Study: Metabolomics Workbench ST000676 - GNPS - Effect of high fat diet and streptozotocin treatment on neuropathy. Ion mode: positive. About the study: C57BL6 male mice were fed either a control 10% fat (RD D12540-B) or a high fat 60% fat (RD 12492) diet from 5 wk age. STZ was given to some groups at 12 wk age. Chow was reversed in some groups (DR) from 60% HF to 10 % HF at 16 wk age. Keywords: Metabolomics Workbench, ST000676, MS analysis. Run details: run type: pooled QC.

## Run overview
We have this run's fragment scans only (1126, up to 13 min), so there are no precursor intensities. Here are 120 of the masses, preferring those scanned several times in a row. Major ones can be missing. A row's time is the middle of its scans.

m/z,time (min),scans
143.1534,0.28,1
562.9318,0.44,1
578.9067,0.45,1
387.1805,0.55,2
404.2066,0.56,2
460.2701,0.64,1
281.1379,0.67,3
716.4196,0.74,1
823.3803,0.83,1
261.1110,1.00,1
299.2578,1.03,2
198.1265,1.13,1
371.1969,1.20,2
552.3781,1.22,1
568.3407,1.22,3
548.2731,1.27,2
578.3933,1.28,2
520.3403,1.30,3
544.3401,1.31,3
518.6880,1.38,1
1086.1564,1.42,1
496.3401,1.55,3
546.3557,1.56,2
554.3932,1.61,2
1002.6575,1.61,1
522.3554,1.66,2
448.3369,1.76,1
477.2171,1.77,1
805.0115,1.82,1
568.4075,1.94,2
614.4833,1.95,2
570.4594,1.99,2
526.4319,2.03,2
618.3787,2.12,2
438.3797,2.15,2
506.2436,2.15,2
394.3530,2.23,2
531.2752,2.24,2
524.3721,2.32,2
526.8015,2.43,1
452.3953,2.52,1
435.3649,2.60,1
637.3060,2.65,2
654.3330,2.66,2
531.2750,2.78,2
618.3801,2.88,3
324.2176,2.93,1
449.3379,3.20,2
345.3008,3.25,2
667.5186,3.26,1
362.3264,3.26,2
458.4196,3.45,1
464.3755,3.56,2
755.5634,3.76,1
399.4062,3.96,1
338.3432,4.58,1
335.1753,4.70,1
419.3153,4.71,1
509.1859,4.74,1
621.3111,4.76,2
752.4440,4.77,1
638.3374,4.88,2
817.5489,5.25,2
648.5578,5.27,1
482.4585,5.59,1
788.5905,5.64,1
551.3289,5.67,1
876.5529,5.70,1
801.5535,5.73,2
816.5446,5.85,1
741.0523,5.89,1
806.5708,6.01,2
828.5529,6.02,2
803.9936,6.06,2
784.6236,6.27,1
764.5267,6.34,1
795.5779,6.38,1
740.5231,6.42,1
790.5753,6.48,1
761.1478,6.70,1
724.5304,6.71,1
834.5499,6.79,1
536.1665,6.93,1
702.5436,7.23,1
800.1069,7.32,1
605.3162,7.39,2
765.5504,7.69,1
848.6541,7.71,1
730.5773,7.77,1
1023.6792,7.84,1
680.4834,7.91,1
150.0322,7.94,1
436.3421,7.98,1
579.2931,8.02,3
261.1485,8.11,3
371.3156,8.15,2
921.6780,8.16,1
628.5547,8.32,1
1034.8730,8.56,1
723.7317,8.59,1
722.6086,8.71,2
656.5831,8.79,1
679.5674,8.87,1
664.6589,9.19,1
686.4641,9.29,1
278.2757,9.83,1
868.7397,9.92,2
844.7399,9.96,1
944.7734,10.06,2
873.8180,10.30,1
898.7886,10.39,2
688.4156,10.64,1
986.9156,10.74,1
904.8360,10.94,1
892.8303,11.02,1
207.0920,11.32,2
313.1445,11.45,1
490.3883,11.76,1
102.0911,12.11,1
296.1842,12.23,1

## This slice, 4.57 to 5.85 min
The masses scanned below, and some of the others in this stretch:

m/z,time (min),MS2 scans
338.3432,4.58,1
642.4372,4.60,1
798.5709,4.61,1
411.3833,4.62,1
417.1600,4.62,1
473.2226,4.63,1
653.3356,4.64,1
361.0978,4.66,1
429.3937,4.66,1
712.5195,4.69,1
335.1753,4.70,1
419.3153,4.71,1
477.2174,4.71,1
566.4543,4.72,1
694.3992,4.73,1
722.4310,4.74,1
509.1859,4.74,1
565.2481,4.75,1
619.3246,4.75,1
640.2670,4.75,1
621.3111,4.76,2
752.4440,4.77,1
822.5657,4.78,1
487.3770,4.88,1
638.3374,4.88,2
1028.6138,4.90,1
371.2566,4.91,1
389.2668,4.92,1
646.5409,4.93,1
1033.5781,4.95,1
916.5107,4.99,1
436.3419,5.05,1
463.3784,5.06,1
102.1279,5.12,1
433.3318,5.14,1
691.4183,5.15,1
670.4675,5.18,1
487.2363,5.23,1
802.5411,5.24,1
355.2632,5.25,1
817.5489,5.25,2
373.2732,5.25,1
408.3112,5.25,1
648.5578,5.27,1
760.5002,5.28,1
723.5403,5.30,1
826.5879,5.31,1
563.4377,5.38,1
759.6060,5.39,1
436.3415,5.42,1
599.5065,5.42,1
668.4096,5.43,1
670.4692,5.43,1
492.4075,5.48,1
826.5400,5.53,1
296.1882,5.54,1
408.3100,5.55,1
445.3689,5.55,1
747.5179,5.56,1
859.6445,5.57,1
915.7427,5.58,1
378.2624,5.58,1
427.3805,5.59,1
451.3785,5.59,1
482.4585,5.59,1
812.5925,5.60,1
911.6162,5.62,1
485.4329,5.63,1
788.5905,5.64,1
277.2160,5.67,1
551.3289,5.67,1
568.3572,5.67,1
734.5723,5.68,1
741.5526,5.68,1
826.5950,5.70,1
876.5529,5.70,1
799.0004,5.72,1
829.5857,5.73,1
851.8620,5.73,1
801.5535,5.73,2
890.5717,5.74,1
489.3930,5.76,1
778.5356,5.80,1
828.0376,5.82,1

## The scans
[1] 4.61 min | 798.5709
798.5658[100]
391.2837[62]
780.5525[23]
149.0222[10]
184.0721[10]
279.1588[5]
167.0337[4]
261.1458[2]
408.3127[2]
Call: Tentatively the lipid PC 36:4;O (C44H80NO9P, [M+H]+). A better scan would help confirm this.

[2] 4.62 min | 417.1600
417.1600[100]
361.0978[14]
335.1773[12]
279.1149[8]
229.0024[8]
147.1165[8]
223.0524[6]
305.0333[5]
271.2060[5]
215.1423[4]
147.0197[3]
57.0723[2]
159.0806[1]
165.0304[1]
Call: Assigned ions: 361.0978 C15H23O6P2+, 335.1773 C19H28O3P+. [M+H]+ of C19H30O6P2, probably CC(C)(C)c1ccc(OP2OCC3(COP(O)OC3)CO2)c(C(C)(C)C)c1. Class: Benzene and substituted derivatives.
Possible structures for C19H30O6P2 [M+H]+ (probability):
0.79 CC(C)(C)c1ccc(OP2OCC3(COP(O)OC3)CO2)c(C(C)(C)C)c1
0.21 none of these

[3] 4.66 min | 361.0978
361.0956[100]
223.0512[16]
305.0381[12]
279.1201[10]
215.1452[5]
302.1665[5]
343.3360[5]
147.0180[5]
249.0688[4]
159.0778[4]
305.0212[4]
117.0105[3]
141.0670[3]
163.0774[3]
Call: Best ion formula, uncertain: C22H18O3P+. May be an in-source fragment.

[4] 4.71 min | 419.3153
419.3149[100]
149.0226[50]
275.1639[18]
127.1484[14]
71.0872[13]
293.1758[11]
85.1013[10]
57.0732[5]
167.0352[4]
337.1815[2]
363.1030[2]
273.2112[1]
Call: Fragments: 275.1639 C17H23O3+, 149.0226 C8H5O3+, 127.1484 C9H19+. [M+H]+ of C26H42O4; probably Diisononyl phthalate, CC(C)CCCCCCOC(=O)c1ccccc1C(=O)OCCCCCCC(C)C or a near isomer. Class: Benzene and substituted derivatives.

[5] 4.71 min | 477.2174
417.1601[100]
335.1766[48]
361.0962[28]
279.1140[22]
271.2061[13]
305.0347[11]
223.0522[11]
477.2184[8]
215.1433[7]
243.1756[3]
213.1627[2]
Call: Formula candidates: C29H34O4P+, score 0.64. Top candidate: [M+H]+ of C29H33O4P. Assuming C29H34O4P+: assigned ions: 417.1601 C26H26O3P+, 361.0962 C22H18O3P+.

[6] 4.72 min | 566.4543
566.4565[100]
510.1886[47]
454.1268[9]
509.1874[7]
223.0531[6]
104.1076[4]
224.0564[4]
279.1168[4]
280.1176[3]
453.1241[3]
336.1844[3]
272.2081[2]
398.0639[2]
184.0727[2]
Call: Best ion formula, uncertain: C30H65NO6P+.

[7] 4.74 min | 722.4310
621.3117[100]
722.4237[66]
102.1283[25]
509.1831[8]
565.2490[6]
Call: Formula candidates: C35H64NO14+, score 0.14. Small ions: 102.1283 C6H16N+.

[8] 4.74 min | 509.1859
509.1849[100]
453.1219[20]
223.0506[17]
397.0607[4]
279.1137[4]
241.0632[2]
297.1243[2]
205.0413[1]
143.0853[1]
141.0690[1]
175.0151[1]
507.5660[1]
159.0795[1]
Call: Reads as metal adduct ion.

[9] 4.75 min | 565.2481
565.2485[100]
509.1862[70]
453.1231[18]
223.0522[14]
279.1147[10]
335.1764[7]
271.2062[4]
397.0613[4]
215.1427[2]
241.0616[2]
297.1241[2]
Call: Assigned product ions: 509.1862 C25H35O7P2+, 453.1231 C21H27O7P2+, 335.1764 C19H28O3P+, 271.2062 C19H27O+. Best ion formula, uncertain: C29H43O7P2+.

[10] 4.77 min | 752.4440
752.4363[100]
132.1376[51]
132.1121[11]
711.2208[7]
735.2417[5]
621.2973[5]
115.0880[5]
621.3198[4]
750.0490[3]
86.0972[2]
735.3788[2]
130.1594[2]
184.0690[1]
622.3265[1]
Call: Small ions: 132.1376 C7H18NO+, 132.1121 C5H14N3O+.

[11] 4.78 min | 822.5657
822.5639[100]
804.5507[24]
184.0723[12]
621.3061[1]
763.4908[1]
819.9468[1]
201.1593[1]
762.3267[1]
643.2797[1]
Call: Assigned product ions: 804.5507 C46H79NO8P+, 184.0723 C5H15NO4P+. Probably PC 38:6;O, C46H80NO9P, as [M+H]+.

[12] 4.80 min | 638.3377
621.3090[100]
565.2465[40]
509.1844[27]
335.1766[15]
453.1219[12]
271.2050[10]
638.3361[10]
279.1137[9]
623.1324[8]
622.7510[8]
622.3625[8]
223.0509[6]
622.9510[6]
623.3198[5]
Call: Fragments: 621.3090 C33H51O7P2+, 565.2465 C29H43O7P2+, 509.1844 C25H35O7P2+, 453.1219 C21H27O7P2+, 279.1137 C15H20O3P+, 271.2050 C19H27O+. Best ion formula, uncertain: C33H54NO7P2+.
Possible structures for C33H50O7P2 [M+NH4]+ (probability):
0.39 CC(C)(C)c1ccc(OP2OCC3(CO2)COP(=O)(Oc2ccc(C(C)(C)C)cc2C(C)(C)C)OC3)c(C(C)(C)C)c1
0.61 none of these

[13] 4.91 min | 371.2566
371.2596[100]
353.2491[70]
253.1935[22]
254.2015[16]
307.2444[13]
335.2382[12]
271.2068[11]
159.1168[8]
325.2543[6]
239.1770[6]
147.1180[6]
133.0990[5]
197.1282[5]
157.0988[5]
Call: Fragment formulas: 353.2491 C24H33O2+, 335.2382 C24H31O+, 253.1935 C19H25+. Tentatively 3alpha,6beta,7beta-Trihydroxy-5beta-chol-22-en-24-oic Acid, CC(C=CC(=O)O)C1CCC2C3C(O)C(O)C4CC(O)CCC4(C)C3CCC12C or a related isomer (C24H38O5, [M+H-2H2O]+). Class: Steroids and steroid derivatives.
Possible structures (probability):
0.23 3alpha,6beta,7beta-Trihydroxy-5beta-chol-22-en-24-oic Acid, CC(C=CC(=O)O)C1CCC2C3C(O)C(O)C4CC(O)CCC4(C)C3CCC12C as [M+H-2H2O]+
0.03 3beta-Hydroxychola-5,16,22-trien-24-oic Acid, CC(C=CC(=O)O)C1=CCC2C3CC=C4CC(O)CCC4(C)C3CCC12C as [M+H]+
0.74 none of these

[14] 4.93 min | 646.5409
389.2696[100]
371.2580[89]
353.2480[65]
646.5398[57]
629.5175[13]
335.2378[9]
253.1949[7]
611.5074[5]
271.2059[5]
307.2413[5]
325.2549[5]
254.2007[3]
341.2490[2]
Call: Peaks explained: 389.2696 C24H37O4+, 353.2480 C24H33O2+, 335.2378 C24H31O+, 253.1949 C19H25+. Best ion formula, uncertain: C40H72NO5+.

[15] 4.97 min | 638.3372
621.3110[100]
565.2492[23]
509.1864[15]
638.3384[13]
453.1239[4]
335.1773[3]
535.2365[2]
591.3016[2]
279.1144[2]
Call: Fragments: 621.3110 C33H51O7P2+, 565.2492 C29H43O7P2+, 509.1864 C25H35O7P2+. Best ion formula, uncertain: C33H54NO7P2+.
Possible structures for C33H50O7P2 [M+NH4]+ (probability):
0.39 CC(C)(C)c1ccc(OP2OCC3(CO2)COP(=O)(Oc2ccc(C(C)(C)C)cc2C(C)(C)C)OC3)c(C(C)(C)C)c1
0.61 none of these

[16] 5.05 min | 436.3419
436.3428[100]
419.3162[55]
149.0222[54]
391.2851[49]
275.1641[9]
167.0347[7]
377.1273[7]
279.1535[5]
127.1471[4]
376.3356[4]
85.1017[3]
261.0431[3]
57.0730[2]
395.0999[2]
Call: Fragment formulas: 419.3162 C26H43O4+, 391.2851 C24H39O4+, 167.0347 C8H7O4+, 149.0222 C8H5O3+, 127.1471 C9H19+, 85.1017 C6H13+. [M+NH4]+ of C26H42O4; probably Diisononyl phthalate, CC(C)CCCCCCOC(=O)c1ccccc1C(=O)OCCCCCCC(C)C or a near isomer. Class: Benzene and substituted derivatives.

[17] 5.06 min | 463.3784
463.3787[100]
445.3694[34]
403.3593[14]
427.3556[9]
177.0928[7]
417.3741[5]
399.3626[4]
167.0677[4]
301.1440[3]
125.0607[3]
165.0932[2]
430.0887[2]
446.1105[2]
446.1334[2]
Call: Best ion formula, uncertain: C29H51O4+. A better scan would help confirm this.
Possible structures for C29H50O4 [M+H]+ (probability):
0.13 Alpha-Tocospiro A, CC(=O)C1(O)C(C)=C(C)C(=O)C12CCC(C)(CCCC(C)CCCC(C)CCCC(C)C)O2
0.10 CC(=O)C12OC(C)(CCCC(C)CCCC(C)CCCC(C)C)CCC1(O)C(=O)C(C)=C2C
0.06 CC1=C(C)C(=O)C2(CCC(C)(O)CCCC(C)CCCC(C)CCCC(C)C)OC2(C)C1=O
0.71 none of these

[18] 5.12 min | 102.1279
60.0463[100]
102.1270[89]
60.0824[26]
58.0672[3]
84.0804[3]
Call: Best ion formula, uncertain: C6H16N+.

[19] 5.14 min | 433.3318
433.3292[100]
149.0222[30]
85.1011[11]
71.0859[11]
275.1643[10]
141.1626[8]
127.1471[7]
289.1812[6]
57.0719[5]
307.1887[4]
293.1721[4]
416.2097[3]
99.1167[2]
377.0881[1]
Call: Assigned product ions: 149.0222 C8H5O3+, 85.1011 C6H13+, 71.0859 C5H11+. C27H45O4+; most likely C27H44O4 as [M+H]+. No structure assigned. Class: Benzene and substituted derivatives.

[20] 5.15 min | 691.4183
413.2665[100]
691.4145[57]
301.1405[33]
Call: Best ion formula, uncertain: C40H60NaO8+. A better scan would help confirm this.

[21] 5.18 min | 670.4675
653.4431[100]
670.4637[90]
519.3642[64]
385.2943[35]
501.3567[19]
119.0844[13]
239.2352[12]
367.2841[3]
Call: Fragment formulas: 653.4431 C40H61O7+, 519.3642 C31H51O6+, 501.3567 C31H49O5+, 385.2943 C22H41O5+, 239.2352 C16H31O+, 119.0844 C9H11+. Best ion formula, uncertain: C40H64NO7+.

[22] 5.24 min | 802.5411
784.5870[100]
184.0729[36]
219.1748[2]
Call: Best ion formula, uncertain: C46H77NO8P+.

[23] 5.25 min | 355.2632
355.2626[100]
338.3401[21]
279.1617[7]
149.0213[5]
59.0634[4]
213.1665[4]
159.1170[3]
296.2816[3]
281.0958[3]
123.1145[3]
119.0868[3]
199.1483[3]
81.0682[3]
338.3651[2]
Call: Best ion formula, uncertain: C24H35O2+. This spectrum alone may not be enough to confirm it.

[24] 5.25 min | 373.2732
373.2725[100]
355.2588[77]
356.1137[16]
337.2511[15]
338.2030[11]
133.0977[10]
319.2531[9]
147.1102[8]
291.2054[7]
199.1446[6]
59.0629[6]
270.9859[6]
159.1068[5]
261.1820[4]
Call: C24H37O3+; most likely C24H36O3 as [M+H]+. No structure assigned.

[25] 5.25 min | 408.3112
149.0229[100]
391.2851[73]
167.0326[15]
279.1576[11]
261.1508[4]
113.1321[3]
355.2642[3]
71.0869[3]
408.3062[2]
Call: Peaks explained: 391.2851 C24H39O4+, 279.1576 C16H23O4+, 167.0326 C8H7O4+, 149.0229 C8H5O3+. C24H42NO4+; most likely C24H38O4 as [M+NH4]+. No structure assigned. Class: Benzene and substituted derivatives.

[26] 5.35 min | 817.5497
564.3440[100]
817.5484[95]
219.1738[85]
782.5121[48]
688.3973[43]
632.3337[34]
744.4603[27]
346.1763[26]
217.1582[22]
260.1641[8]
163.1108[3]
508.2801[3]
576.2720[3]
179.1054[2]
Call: Fragment formulas: 782.5121 C48H68N3O6+, 688.3973 C40H54N3O7+, 564.3440 C33H46N3O5+, 219.1738 C15H23O+. C48H73N4O7+; most likely C48H69N3O7 as [M+NH4]+. No structure assigned. Class: Benzene and substituted derivatives.
Possible structures for C48H69N3O7 [M+NH4]+ (probability):
0.12 CC(C)(C)c1cc(Cn2c(=O)n(Cc3cc(C(C)(C)C)c(O)c(C(C)(C)C)c3)c(=O)n(C(O)c3cc(C(C)(C)C)c(O)c(C(C)(C)C)c3)c2=O)cc(C(C)(C)C)c1O (in silico)
0.04 CC(C)(C)c1cc(Cn2c(=O)n(Cc3cc(C(C)(C)C)c(O)c(C(C)(C)C)c3)c(=O)n(Cc3cc(C(C)(C)C)c(O)c(C(C)(C)CO)c3)c2=O)cc(C(C)(C)C)c1O (in silico)
0.84 none of these

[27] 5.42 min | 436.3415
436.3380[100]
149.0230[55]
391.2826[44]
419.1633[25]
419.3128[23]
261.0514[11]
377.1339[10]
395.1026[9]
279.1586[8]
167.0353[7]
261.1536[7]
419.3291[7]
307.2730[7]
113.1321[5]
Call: Fragment formulas: 419.3128 C26H43O4+, 391.2826 C24H39O4+, 149.0230 C8H5O3+. Best ion formula, uncertain: C26H46NO4+.
Possible structures for C26H42O4 [M+NH4]+ (probability):
0.10 Dinonyl phthalate, CCCCCCCCCOC(=O)c1ccccc1C(=O)OCCCCCCCCC
0.04 Octyl decyl phthalate, CCCCCCCCCCOC(=O)c1ccccc1C(=O)OCCCCCCCC
0.03 2-octadecoxycarbonylbenzoic acid, CCCCCCCCCCCCCCCCCCOC(=O)c1ccccc1C(=O)O
0.83 none of these

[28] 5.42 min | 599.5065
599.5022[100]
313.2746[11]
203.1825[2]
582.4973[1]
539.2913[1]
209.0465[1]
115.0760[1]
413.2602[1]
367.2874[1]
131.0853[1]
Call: Small ions: 131.0853 C10H11+, 115.0760 C6H11O2+.

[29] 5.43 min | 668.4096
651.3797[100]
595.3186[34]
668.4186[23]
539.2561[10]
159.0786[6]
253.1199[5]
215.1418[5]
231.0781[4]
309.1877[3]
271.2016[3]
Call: Mass differences fit NH3 to 651.3797.

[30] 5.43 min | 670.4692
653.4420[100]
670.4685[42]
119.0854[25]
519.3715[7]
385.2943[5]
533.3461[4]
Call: Fragments: 653.4420 C40H61O7+, 385.2943 C22H41O5+, 119.0854 C9H11+. C40H64NO7+; most likely C40H60O7 as [M+NH4]+. No structure assigned.

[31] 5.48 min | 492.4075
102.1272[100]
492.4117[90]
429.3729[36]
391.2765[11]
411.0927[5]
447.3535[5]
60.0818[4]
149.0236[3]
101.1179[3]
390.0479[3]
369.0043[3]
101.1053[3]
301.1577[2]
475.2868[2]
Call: Formula candidates: C30H54NO4+, score 0.40; C27H58NO4S+, score 0.08. Small ions: 102.1272 C6H16N+.

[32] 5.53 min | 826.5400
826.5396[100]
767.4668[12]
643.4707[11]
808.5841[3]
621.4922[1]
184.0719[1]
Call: Ion formula C46H78NNaO8P+; adduct and structure open.

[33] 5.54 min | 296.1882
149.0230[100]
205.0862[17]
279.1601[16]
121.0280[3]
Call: Assigned ions: 279.1601 C16H23O4+, 149.0230 C8H5O3+. Tentatively Dibutyl phthalate, CCCCOC(=O)c1ccccc1C(=O)OCCCC or a related isomer (C16H22O4, [M+NH4]+). Class: Benzene and substituted derivatives.

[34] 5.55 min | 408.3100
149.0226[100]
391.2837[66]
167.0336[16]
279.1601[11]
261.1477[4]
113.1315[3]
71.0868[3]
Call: Assigned ions: 391.2837 C24H39O4+, 149.0226 C8H5O3+. C24H42NO4+; most likely C24H38O4 as [M+NH4]+. No structure assigned. Class: Benzene and substituted derivatives.

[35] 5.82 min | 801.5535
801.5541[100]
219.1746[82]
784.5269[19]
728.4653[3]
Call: Peaks explained: 784.5269 C48H70N3O6+, 219.1746 C15H23O+. Tentatively Irganox 3114, CC(C)(C)c1cc(Cn2c(=O)n(Cc3cc(C(C)(C)C)c(O)c(C(C)(C)C)c3)c(=O)n(Cc3cc(C(C)(C)C)c(O)c(C(C)(C)C)c3)c2=O)cc(C(C)(C)C)c1O (C48H69N3O6, [M+NH4]+). Class: Benzene and substituted derivatives.
Possible structures for C48H69N3O6 [M+NH4]+ (probability):
0.65 Irganox 3114, CC(C)(C)c1cc(Cn2c(=O)n(Cc3cc(C(C)(C)C)c(O)c(C(C)(C)C)c3)c(=O)n(Cc3cc(C(C)(C)C)c(O)c(C(C)(C)C)c3)c2=O)cc(C(C)(C)C)c1O
0.35 none of these

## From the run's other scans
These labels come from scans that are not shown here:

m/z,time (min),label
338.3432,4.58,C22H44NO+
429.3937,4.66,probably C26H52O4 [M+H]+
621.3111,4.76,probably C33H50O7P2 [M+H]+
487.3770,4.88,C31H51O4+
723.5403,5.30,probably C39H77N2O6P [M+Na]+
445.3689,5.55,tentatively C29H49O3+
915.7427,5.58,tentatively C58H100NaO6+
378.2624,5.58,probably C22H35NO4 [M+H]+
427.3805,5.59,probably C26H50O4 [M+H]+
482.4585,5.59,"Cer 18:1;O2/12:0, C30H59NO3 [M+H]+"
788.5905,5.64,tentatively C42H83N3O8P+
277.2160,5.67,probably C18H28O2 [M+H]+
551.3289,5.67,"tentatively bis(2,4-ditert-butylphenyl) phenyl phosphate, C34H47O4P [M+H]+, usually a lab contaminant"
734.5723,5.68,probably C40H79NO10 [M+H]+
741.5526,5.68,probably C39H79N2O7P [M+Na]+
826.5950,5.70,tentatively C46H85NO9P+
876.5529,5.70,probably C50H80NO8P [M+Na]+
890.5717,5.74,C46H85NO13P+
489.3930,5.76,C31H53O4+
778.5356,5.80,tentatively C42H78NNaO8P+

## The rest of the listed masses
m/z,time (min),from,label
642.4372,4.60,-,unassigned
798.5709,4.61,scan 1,"tentatively PC 36:4;O, C44H80NO9P [M+H]+"
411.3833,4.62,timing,probably [M+H-H2O]+ of the molecule that gives 429.3937 (C26H52O4)
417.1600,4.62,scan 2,"likely CC(C)(C)c1ccc(OP2OCC3(COP(O)OC3)CO2)c(C(C)(C)C)c1, C19H30O6P2 [M+H]+, usually a lab contaminant"
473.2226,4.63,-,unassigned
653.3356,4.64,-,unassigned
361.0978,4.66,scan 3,tentatively C22H18O3P+
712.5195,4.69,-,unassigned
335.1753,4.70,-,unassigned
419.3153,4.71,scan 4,"likely Diisononyl phthalate or an isomer, C26H42O4 [M+H]+, usually a lab contaminant"
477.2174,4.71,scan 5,unassigned
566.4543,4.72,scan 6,tentatively C30H65NO6P+
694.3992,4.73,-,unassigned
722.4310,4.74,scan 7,unassigned
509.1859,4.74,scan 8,probably a metal adduct ion
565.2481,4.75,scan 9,tentatively C29H43O7P2+
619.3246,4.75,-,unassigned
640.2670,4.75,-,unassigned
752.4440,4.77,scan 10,unassigned
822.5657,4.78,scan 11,"likely PC 38:6;O, C46H80NO9P [M+H]+"
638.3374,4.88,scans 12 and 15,tentatively C33H54NO7P2+
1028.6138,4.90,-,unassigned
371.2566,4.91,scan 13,"tentatively 3alpha,6beta,7beta-Trihydroxy-5beta-chol-22-en-24-oic Acid or an isomer, C24H38O5 [M+H-2H2O]+"
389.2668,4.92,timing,probably [M+H-H2O]+ of the molecule that gives 371.2566 (C24H38O5)
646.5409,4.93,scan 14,tentatively C40H72NO5+
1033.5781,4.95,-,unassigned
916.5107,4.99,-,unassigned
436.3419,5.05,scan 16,"likely Diisononyl phthalate or an isomer, C26H42O4 [M+NH4]+, usually a lab contaminant"
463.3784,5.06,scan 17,tentatively C29H51O4+
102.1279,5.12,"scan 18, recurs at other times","tentatively C6H16N+ (perhaps background, or a peak's tail)"
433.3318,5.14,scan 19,probably C27H44O4 [M+H]+
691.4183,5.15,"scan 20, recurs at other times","tentatively C40H60NaO8+ (perhaps background, or a peak's tail)"
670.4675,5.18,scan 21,tentatively C40H64NO7+
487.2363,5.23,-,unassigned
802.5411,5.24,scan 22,tentatively C46H77NO8P+
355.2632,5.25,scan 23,tentatively C24H35O2+
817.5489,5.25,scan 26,probably C48H69N3O7 [M+NH4]+
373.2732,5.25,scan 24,probably C24H36O3 [M+H]+
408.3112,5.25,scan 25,probably C24H38O4 [M+NH4]+
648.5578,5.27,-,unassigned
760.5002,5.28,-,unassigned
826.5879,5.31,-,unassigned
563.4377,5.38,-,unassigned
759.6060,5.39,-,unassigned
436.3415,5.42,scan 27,tentatively C26H46NO4+
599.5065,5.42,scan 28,unassigned
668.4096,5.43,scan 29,unassigned
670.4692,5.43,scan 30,probably C40H60O7 [M+NH4]+
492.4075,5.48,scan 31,unassigned
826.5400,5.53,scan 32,probably C46H78NNaO8P+
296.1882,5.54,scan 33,"tentatively Dibutyl phthalate or an isomer, C16H22O4 [M+NH4]+, usually a lab contaminant"
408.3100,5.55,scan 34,probably C24H38O4 [M+NH4]+
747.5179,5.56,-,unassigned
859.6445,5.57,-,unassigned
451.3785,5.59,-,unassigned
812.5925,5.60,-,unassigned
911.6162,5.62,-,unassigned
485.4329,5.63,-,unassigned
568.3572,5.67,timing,"probably [M+NH4]+ of the molecule that gives 551.3289 (tentatively bis(2,4-ditert-butylphenyl) phenyl phosphate), usually a lab contaminant"
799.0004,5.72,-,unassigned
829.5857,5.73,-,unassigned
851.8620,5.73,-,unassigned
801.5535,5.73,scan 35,"tentatively Irganox 3114, C48H69N3O6 [M+NH4]+, usually a lab contaminant"
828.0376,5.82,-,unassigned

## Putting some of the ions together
- At 4.66 min, 2 masses probably come from one molecule, C26H52O4: 429.3937 [M+H]+ and 411.3833 [M+H-H2O]+.
- At 4.91 min, 2 masses probably come from one molecule, tentatively 3alpha,6beta,7beta-Trihydroxy-5beta-chol-22-en-24-oic Acid or an isomer (C24H38O5): 371.2566 [M+H-2H2O]+ and 389.2668 [M+H-H2O]+.
- At 5.67 min, 2 masses probably come from one molecule, tentatively bis(2,4-ditert-butylphenyl) phenyl phosphate (C34H47O4P), usually a lab contaminant: 551.3289 [M+H]+ and 568.3572 [M+NH4]+.